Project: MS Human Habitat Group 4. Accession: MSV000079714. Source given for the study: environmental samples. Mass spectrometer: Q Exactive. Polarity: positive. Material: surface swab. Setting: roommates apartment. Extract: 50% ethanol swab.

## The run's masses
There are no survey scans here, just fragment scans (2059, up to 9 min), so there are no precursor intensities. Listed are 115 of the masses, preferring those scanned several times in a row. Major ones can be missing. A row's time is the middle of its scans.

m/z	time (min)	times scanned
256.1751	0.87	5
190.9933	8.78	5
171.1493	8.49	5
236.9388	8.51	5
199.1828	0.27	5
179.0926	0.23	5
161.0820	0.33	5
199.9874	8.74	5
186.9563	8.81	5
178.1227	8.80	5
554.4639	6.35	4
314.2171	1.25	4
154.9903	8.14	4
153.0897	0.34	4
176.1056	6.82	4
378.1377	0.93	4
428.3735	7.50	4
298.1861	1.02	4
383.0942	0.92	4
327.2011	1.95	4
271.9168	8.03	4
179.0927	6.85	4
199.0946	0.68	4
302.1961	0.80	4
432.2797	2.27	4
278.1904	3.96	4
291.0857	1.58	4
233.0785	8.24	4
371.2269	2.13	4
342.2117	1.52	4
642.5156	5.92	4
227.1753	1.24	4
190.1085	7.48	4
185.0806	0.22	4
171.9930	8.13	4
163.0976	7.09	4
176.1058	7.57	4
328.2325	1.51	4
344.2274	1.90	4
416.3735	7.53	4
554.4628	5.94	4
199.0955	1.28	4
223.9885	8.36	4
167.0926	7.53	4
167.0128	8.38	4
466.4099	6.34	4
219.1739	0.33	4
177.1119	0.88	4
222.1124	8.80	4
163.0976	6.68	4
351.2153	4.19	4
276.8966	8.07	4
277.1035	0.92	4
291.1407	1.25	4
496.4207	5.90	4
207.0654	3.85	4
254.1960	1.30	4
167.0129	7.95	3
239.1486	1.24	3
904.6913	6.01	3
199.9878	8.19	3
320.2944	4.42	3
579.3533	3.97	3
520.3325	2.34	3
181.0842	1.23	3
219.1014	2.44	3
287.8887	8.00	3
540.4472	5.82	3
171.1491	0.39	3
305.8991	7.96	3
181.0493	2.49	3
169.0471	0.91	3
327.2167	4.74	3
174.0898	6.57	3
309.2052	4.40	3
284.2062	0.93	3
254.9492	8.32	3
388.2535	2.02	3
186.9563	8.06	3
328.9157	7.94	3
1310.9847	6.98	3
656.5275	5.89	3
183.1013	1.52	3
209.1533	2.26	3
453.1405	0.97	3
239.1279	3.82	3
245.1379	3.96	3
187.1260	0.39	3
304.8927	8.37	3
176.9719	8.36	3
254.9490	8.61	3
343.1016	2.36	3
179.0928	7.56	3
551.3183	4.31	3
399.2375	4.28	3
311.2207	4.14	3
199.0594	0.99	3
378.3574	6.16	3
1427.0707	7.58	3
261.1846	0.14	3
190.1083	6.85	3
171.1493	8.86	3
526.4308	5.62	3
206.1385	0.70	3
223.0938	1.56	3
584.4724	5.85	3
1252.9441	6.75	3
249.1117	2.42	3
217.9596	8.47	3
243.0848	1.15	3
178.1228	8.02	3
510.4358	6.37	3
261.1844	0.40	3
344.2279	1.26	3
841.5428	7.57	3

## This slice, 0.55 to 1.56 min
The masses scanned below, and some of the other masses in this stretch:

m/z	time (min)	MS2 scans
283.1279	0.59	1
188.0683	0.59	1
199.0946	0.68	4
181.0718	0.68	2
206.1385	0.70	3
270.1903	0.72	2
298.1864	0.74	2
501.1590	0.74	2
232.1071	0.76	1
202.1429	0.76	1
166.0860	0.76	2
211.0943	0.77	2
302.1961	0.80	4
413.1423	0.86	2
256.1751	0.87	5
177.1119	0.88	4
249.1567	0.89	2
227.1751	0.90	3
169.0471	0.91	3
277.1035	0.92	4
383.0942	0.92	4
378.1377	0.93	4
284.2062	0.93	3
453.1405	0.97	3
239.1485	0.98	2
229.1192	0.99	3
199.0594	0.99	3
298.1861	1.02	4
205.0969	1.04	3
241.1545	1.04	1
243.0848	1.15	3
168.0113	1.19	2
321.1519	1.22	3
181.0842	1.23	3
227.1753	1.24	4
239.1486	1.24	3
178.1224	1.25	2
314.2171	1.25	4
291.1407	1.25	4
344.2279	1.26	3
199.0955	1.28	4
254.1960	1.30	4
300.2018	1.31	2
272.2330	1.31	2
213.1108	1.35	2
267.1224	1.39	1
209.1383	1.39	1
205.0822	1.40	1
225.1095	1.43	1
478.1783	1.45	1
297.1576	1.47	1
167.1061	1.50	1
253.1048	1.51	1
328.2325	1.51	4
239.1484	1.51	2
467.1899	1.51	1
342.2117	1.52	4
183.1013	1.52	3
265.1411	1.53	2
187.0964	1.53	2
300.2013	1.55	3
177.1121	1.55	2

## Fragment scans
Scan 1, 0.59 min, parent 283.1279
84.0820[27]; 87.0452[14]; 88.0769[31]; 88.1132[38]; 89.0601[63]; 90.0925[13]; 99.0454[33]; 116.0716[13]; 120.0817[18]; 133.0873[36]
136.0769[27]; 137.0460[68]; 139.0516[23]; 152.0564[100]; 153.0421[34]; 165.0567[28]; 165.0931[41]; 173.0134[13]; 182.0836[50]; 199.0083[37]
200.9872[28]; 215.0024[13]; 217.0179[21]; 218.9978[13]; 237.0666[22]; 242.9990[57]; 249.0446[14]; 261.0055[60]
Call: Low-mass fragments fit 137.0460 C5H5N4O+, 120.0817 C8H10N+, 89.0601 C4H9O2+.

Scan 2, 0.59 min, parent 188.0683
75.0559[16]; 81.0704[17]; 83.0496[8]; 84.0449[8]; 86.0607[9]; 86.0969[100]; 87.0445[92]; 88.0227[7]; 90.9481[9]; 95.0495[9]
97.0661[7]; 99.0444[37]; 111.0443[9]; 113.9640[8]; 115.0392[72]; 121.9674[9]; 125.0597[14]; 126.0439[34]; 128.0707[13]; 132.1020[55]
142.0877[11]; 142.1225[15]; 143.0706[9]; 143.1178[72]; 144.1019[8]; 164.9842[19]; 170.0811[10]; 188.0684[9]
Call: Tentative composition C9H11NNaO2+. Another ion of the same compound would help confirm this. Some main peaks are unassigned, so the spectrum may be mixed.

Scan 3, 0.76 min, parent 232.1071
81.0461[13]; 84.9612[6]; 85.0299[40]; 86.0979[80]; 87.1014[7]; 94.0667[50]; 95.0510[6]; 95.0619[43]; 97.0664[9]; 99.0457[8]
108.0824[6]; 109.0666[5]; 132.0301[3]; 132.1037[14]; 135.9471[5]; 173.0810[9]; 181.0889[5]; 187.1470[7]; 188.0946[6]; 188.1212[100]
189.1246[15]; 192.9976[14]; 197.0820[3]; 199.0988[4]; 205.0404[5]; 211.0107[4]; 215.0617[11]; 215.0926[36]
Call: Tentative composition C12H14N3O2+. This spectrum alone may not be enough to confirm it.

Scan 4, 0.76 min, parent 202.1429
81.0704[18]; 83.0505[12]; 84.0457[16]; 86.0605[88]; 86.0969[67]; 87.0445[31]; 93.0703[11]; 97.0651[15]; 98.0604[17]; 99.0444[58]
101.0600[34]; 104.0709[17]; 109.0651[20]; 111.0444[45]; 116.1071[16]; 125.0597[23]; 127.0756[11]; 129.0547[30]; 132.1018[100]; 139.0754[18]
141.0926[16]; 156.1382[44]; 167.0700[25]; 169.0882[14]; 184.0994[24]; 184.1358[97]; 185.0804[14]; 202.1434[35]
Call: Likely formula C10H19NO3 ([M+H]+, ion C10H20NO3+). Confidence 0.86.
Peaks:
- 81.0704: C6H9+ (loss of C4H11NO3)
- 86.0605: C4H8NO+ (loss of C6H12O2)
- 86.0969: C5H12N+ (loss of C5H8O3)
- 87.0445: C4H7O2+ (loss of C6H13NO)
- 93.0703: C7H9+
- 97.0651: C6H9O+ (loss of C4H11NO2)
- 98.0604: C5H8NO+ (loss of C5H12O2)
- 99.0444: C5H7O2+ (loss of C5H13NO)
- 101.0600: C5H9O2+ (loss of C5H11NO)
- 104.0709: C4H10NO2+ (loss of C6H10O)
- 109.0651: C7H9O+
- 111.0444: C6H7O2+
- 116.1071: C6H14NO+ (loss of C4H6O2)
- 125.0597: C7H9O2+
- 127.0756: C7H11O2+ (loss of C3H9NO)
- 129.0547: C6H9O3+ (loss of C4H11N)
- 132.1018: C6H14NO2+ (loss of C4H6O)
- 139.0754: C8H11O2+
- 156.1382: C9H18NO+ (loss of CH2O2)
- 202.1434: C10H20NO3+ precursor

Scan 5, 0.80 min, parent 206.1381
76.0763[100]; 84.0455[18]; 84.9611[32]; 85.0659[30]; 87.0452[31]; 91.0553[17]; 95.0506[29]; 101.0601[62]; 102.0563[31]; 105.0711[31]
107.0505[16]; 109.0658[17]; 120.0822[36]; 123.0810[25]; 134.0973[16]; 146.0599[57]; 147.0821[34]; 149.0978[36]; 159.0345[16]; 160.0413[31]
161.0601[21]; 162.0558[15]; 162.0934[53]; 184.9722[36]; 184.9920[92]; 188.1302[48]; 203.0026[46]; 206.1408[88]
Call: Low-mass fragments fit 101.0601 C5H9O2+, 76.0763 C3H10NO+.

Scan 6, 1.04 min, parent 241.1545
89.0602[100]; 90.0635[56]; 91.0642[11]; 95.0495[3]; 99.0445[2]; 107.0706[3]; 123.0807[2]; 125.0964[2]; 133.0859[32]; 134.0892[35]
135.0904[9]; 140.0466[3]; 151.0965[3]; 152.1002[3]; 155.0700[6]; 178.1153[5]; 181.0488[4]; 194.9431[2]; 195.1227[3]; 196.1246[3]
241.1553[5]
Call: Tentative composition C12H21N2O3+. This spectrum alone may not be enough to confirm it. Confidence 0.61.
Peaks:
- 155.0700: C8H11O3+ (loss of C4H10N2)
- 241.1553: C12H21N2O3+ precursor

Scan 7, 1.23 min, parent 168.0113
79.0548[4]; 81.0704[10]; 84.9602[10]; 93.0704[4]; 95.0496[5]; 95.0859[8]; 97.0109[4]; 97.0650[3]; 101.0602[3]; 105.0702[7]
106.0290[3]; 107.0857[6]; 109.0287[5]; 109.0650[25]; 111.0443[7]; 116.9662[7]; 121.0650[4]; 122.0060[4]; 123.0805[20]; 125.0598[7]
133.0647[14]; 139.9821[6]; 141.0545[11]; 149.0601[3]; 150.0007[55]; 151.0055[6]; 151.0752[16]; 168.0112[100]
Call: Tentative composition C7H6NO2S+.

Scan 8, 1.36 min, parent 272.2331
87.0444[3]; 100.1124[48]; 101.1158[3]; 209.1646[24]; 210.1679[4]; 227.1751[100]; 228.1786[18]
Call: Mass differences fit C2H7N to 227.1751. Ranked ion formulas (unconfirmed): C14H30N3O2+, score 0.70. If right, neutral C14H29N3O2, [M+H]+. Assuming C14H30N3O2+: fragment formulas: 227.1751 C12H23N2O2+, 209.1646 C12H21N2O+, 100.1124 C6H14N+.

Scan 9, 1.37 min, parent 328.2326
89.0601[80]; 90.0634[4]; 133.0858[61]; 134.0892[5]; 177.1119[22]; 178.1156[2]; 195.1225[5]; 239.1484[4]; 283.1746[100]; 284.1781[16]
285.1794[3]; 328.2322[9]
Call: [M+NH4]+ of C14H30O7; best candidate, uncertain: CCOCCOCCOCCOCCOCCOCCO. Confidence 0.62. Likely class: Organooxygen compounds.
Candidates for C14H30O7 [M+NH4]+, with the chance of each:
- 62% CCOCCOCCOCCOCCOCCOCCO
- 38% something else
Peaks:
- 89.0601: C4H9O2+
- 195.1225: C8H19O5+ (loss of C6H15NO2)
- 239.1484: C10H23O6+ (loss of C4H11NO)
- 283.1746: C12H27O7+ (loss of C2H7N)
- 328.2322: C14H34NO7+ precursor

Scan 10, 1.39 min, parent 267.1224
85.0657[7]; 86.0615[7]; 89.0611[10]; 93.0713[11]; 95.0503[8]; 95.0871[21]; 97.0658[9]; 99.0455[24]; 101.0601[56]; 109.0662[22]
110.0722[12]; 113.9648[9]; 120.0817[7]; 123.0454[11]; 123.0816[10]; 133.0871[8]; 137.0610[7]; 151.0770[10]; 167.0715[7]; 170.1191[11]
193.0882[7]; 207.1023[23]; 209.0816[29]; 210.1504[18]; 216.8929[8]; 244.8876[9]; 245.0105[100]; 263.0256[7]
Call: Mass differences fit C2H4O2 to 207.1023. Low-mass fragments fit 101.0601 C5H9O2+.

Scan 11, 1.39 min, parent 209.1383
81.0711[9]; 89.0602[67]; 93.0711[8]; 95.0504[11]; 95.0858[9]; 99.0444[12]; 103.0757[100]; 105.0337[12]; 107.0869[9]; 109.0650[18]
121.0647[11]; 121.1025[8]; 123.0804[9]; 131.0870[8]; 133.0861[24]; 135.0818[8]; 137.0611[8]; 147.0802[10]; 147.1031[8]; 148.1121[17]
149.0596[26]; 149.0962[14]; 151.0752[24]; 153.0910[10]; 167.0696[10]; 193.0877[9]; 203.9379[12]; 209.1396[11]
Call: [M+H]+ of C9H20O5; best candidate, uncertain: COCCOCCOCCOCCO. Confidence 0.54.
Candidates for C9H20O5 [M+H]+, with the chance of each:
- 54% COCCOCCOCCOCCO
- 46% something else
Peaks:
- 89.0602: C4H9O2+ (loss of C5H12O3)
- 95.0858: C7H11+
- 99.0444: C5H7O2+
- 103.0757: C5H11O2+ (loss of C4H10O3)
- 109.0650: C7H9O+
- 121.0647: C8H9O+
- 123.0804: C8H11O+
- 209.1396: C9H21O5+ precursor

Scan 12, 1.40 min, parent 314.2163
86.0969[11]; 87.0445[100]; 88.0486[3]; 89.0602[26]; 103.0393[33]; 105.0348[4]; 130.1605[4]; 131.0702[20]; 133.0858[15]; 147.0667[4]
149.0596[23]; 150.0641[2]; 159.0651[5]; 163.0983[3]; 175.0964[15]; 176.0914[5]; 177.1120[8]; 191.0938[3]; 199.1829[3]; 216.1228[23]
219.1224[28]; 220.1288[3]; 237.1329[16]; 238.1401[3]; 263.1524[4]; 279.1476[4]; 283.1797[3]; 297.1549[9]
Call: Tentative composition C13H32NO7+. This spectrum alone may not be enough to confirm it. Confidence 0.58.
Peaks:
- 87.0445: C4H7O2+
- 89.0602: C4H9O2+
- 103.0393: C4H7O3+
- 131.0702: C6H11O3+
- 149.0596: C9H9O2+
- 159.0651: C7H11O4+
- 216.1228: C10H18NO4+
- 219.1224: C10H19O5+
- 237.1329: C10H21O6+

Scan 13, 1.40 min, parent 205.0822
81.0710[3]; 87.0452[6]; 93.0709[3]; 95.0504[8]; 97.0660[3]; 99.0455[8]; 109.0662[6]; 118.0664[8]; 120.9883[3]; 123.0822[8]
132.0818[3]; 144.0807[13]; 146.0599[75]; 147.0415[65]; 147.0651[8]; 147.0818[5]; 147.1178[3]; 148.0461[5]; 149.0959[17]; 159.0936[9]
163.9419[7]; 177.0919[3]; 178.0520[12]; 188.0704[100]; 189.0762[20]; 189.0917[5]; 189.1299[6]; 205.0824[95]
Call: Tentative composition C10H14NaO3+. Some main peaks are unassigned, so the spectrum may be mixed.

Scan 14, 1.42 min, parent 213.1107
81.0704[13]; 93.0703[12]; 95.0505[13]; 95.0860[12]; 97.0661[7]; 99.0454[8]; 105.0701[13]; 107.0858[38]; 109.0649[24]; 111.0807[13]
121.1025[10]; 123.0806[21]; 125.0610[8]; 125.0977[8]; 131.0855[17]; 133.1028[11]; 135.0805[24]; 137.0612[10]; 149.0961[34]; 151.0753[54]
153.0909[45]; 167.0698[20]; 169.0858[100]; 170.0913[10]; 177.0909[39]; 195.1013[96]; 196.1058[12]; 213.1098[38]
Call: Likely formula C11H16O4 ([M+H]+, ion C11H17O4+). A better scan would help confirm this. Confidence 0.83.
Candidates for C11H16O4 [M+H]+, with the chance of each:
- 11% Piterrione D, CC(=O)CCC1=C(CC(C)O)C(=O)OC1
- 3% 6,7-dihydroxy-2-propyl-2,4-octadien-4-olide, CCCC1=CC(=CC(O)C(C)O)OC1=O
- 86% something else
Peaks:
- 81.0704: C6H9+ (loss of C5H8O4)
- 93.0703: C7H9+ (loss of C4H8O4)
- 95.0860: C7H11+ (loss of C4H6O4)
- 105.0701: C8H9+ (loss of C3H8O4)
- 107.0858: C8H11+ (loss of C3H6O4)
- 109.0649: C7H9O+ (loss of C4H8O3)
- 111.0807: C7H11O+ (loss of C4H6O3)
- 123.0806: C8H11O+ (loss of C3H6O3)
- 131.0855: C10H11+
- 135.0805: C9H11O+ (loss of C2H6O3)
- 149.0961: C10H13O+ (loss of CH2O2 + H2O)
- 151.0753: C9H11O2+ (loss of C2H6O2)
- 153.0909: C9H13O2+ (loss of C2H4O2)
- 167.0698: C9H11O3+ (loss of C2H6O)
- 169.0858: C9H13O3+ (loss of C2H4O)
- 177.0909: C11H13O2+ (loss of 2 H2O)
- 195.1013: C11H15O3+ (loss of H2O)
- 213.1098: C11H17O4+ precursor

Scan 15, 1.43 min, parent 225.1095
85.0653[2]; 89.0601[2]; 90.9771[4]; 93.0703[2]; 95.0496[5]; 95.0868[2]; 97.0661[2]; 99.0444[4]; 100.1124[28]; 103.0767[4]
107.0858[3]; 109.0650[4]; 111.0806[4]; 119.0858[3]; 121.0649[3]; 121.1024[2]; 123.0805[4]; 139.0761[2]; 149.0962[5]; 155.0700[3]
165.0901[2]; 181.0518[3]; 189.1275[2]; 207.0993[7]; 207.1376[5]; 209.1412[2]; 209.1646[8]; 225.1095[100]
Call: Tentative composition C10H18NaO4+.

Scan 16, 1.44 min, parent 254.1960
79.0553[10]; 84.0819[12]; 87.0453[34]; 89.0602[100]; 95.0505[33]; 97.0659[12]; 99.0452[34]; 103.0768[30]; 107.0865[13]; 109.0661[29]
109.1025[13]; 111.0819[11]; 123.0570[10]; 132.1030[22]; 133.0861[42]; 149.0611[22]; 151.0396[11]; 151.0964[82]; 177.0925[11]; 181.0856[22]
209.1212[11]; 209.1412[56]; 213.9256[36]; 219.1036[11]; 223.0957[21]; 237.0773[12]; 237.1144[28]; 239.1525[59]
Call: Likely formula C11H24O5 ([M+NH4]+, ion C11H28NO5+).

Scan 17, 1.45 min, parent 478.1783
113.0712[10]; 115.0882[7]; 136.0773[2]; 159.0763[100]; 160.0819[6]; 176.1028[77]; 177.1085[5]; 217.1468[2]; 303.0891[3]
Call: Low-mass fragments fit 159.0763 C6H11N2O3+, 113.0712 C5H9N2O+.

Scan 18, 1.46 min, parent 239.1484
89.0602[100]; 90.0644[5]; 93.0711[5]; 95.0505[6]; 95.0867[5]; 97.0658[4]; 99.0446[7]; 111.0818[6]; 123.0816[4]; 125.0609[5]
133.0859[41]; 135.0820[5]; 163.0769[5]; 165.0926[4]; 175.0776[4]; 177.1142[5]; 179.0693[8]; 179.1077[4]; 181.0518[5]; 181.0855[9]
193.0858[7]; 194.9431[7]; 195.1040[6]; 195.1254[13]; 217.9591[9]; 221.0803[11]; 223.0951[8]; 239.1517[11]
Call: Tentatively pentaethylene glycol, OCCOCCOCCOCCOCCO or a related isomer (C10H22O6, [M+H]+). A better scan would help confirm this. Confidence 0.54.
Candidates for C10H22O6 [M+H]+, with the chance of each:
- 47% pentaethylene glycol, OCCOCCOCCOCCOCCO
- 53% something else
Peaks:
- 89.0602: C4H9O2+ (loss of C6H14O4)
- 97.0658: C6H9O+
- 99.0446: C5H7O2+
- 239.1517: C10H23O6+ precursor

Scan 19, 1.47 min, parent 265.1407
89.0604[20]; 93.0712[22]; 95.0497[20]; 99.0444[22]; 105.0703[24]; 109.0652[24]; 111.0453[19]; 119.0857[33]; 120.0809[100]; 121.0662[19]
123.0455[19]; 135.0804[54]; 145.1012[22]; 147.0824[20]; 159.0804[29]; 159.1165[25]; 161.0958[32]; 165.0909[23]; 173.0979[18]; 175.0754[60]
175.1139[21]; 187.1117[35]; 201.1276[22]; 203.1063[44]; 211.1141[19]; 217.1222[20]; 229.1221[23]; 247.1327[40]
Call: Low-mass fragments fit 120.0809 C8H10N+, 109.0652 C7H9O+, 99.0444 C5H7O2+, 95.0497 C6H7O+, 89.0604 C4H9O2+.

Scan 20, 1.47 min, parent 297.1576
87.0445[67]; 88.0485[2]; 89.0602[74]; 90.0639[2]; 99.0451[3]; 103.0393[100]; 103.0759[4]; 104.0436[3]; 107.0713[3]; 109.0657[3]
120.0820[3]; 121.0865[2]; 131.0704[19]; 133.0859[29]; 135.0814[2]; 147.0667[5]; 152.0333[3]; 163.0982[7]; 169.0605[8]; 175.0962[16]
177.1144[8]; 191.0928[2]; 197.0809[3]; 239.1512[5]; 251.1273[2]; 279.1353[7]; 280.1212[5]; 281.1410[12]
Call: Probably not a sample metabolite as such: magnesium adduct ion, MgC17H23NO2+. Confidence 0.78.

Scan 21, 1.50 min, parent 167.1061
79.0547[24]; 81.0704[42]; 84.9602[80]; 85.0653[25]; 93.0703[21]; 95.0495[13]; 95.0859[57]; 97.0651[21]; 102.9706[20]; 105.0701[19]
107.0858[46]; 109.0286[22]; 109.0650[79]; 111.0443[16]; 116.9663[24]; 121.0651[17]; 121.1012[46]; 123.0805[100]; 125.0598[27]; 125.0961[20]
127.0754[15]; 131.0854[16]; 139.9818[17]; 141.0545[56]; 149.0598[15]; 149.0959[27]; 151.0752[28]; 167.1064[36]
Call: Likely formula C10H14O2 ([M+H]+, ion C10H15O2+). A better scan would help confirm this. Confidence 0.75.
Peaks:
- 79.0547: C6H7+ (loss of C4H8O2)
- 81.0704: C6H9+ (loss of C4H6O2)
- 85.0653: C5H9O+ (loss of C5H6O)
- 93.0703: C7H9+ (loss of C3H6O2)
- 95.0495: C6H7O+ (loss of C4H8O)
- 95.0859: C7H11+ (loss of C3H4O2)
- 97.0651: C6H9O+ (loss of C4H6O)
- 105.0701: C8H9+ (loss of C2H6O2)
- 107.0858: C8H11+ (loss of C2H4O2)
- 109.0286: C6H5O2+ (loss of C4H10)
- 109.0650: C7H9O+ (loss of C3H6O)
- 111.0443: C6H7O2+ (loss of C4H8)
- 121.0651: C8H9O+ (loss of C2H6O)
- 121.1012: C9H13+ (loss of CH2O2)
- 123.0805: C8H11O+ (loss of C2H4O)
- 125.0598: C7H9O2+ (loss of C3H6)
- 125.0961: C8H13O+ (loss of C2H2O)
- 127.0754: C7H11O2+ (loss of C3H4)
- 131.0854: C10H11+ (loss of 2 H2O)
- 149.0959: C10H13O+ (loss of H2O)
- 151.0752: C9H11O2+ (loss of CH4)
- 167.1064: C10H15O2+ precursor

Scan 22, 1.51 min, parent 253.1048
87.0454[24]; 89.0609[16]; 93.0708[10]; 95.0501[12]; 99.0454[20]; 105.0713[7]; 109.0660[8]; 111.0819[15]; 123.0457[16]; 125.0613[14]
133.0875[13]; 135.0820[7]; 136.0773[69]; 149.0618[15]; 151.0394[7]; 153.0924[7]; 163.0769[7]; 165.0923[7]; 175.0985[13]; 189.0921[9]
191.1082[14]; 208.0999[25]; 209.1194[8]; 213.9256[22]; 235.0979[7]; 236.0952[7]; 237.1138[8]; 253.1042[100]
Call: Tentative composition C11H18NaO5+. A better scan would help confirm this. Some main peaks are unassigned, so the spectrum may be mixed.

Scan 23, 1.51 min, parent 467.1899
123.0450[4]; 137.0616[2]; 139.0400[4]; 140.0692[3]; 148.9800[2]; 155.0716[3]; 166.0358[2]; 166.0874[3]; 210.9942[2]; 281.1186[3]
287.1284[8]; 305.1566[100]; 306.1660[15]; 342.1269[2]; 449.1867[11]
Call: Tentative composition C21H32NaO10+. Another ion of the same compound would help confirm this. Confidence 0.61.
Peaks:
- 123.0450: C7H7O2+
- 305.1566: C12H26NaO7+ (loss of C9H6O3)

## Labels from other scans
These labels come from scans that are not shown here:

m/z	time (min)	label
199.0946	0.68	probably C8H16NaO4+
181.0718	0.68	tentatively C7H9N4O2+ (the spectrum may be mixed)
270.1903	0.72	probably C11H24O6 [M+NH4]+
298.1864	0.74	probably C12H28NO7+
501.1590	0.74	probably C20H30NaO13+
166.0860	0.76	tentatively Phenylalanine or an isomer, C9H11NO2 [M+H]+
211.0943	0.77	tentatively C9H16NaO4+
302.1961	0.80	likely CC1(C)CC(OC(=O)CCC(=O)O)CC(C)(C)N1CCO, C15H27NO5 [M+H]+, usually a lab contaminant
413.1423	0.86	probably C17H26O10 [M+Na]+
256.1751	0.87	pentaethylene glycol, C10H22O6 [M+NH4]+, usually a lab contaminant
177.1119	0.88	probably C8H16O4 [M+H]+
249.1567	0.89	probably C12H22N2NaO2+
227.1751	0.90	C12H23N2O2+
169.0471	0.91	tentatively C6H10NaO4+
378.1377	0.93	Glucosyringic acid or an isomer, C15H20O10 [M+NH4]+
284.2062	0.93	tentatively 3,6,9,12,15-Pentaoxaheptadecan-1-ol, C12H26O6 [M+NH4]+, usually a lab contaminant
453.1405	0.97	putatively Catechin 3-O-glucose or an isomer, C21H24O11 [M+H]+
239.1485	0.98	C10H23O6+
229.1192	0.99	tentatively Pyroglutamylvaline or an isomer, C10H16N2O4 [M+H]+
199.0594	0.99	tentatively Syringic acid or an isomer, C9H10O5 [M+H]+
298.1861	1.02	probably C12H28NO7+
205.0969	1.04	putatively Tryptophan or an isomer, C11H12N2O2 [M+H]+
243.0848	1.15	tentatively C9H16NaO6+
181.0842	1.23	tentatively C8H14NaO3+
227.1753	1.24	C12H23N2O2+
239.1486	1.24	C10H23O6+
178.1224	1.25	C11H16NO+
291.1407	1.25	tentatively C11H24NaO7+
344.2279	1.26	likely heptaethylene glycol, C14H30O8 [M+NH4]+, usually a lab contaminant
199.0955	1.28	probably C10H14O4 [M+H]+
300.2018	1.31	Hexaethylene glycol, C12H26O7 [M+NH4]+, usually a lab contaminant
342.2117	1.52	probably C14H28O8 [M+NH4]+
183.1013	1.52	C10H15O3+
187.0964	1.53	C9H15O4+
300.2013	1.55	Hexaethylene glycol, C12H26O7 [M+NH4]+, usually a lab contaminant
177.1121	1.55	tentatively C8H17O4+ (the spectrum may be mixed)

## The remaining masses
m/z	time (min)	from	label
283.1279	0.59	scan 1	not assigned
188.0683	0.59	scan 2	tentatively C9H11NNaO2+ (the spectrum may be mixed)
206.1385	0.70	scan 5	not assigned
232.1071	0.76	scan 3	tentatively C12H14N3O2+
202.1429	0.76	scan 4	probably C10H19NO3 [M+H]+
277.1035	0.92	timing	probably [M+K]+ of the molecule that gives 256.1751 (pentaethylene glycol), usually a lab contaminant
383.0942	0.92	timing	probably [M+Na]+ of the molecule that gives 378.1377 (Glucosyringic acid or an isomer)
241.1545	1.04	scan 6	tentatively C12H21N2O3+
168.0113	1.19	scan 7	tentatively C7H6NO2S+
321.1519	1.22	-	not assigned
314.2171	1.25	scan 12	tentatively C13H32NO7+
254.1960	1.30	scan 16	probably C11H24O5 [M+NH4]+
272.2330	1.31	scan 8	not assigned
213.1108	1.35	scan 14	probably C11H16O4 [M+H]+
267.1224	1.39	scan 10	not assigned
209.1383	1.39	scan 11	tentatively COCCOCCOCCOCCO, C9H20O5 [M+H]+, usually a lab contaminant
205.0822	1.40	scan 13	tentatively C10H14NaO3+ (the spectrum may be mixed)
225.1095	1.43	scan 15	tentatively C10H18NaO4+
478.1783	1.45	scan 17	not assigned
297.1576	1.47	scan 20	probably a magnesium adduct ion
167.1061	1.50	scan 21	probably C10H14O2 [M+H]+
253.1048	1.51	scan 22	tentatively C11H18NaO5+ (the spectrum may be mixed)
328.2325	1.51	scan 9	tentatively CCOCCOCCOCCOCCOCCOCCO, C14H30O7 [M+NH4]+, usually a lab contaminant
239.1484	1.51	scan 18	tentatively pentaethylene glycol or an isomer, C10H22O6 [M+H]+, usually a lab contaminant
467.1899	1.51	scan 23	tentatively C21H32NaO10+
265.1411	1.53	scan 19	not assigned

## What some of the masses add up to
- At 0.87 min, 2 masses probably come from one molecule, pentaethylene glycol (C10H22O6), usually a lab contaminant: 256.1751 [M+NH4]+ and 277.1035 [M+K]+.
- At 0.93 min, 2 masses probably come from one molecule, Glucosyringic acid or an isomer (C15H20O10): 378.1377 [M+NH4]+ and 383.0942 [M+Na]+.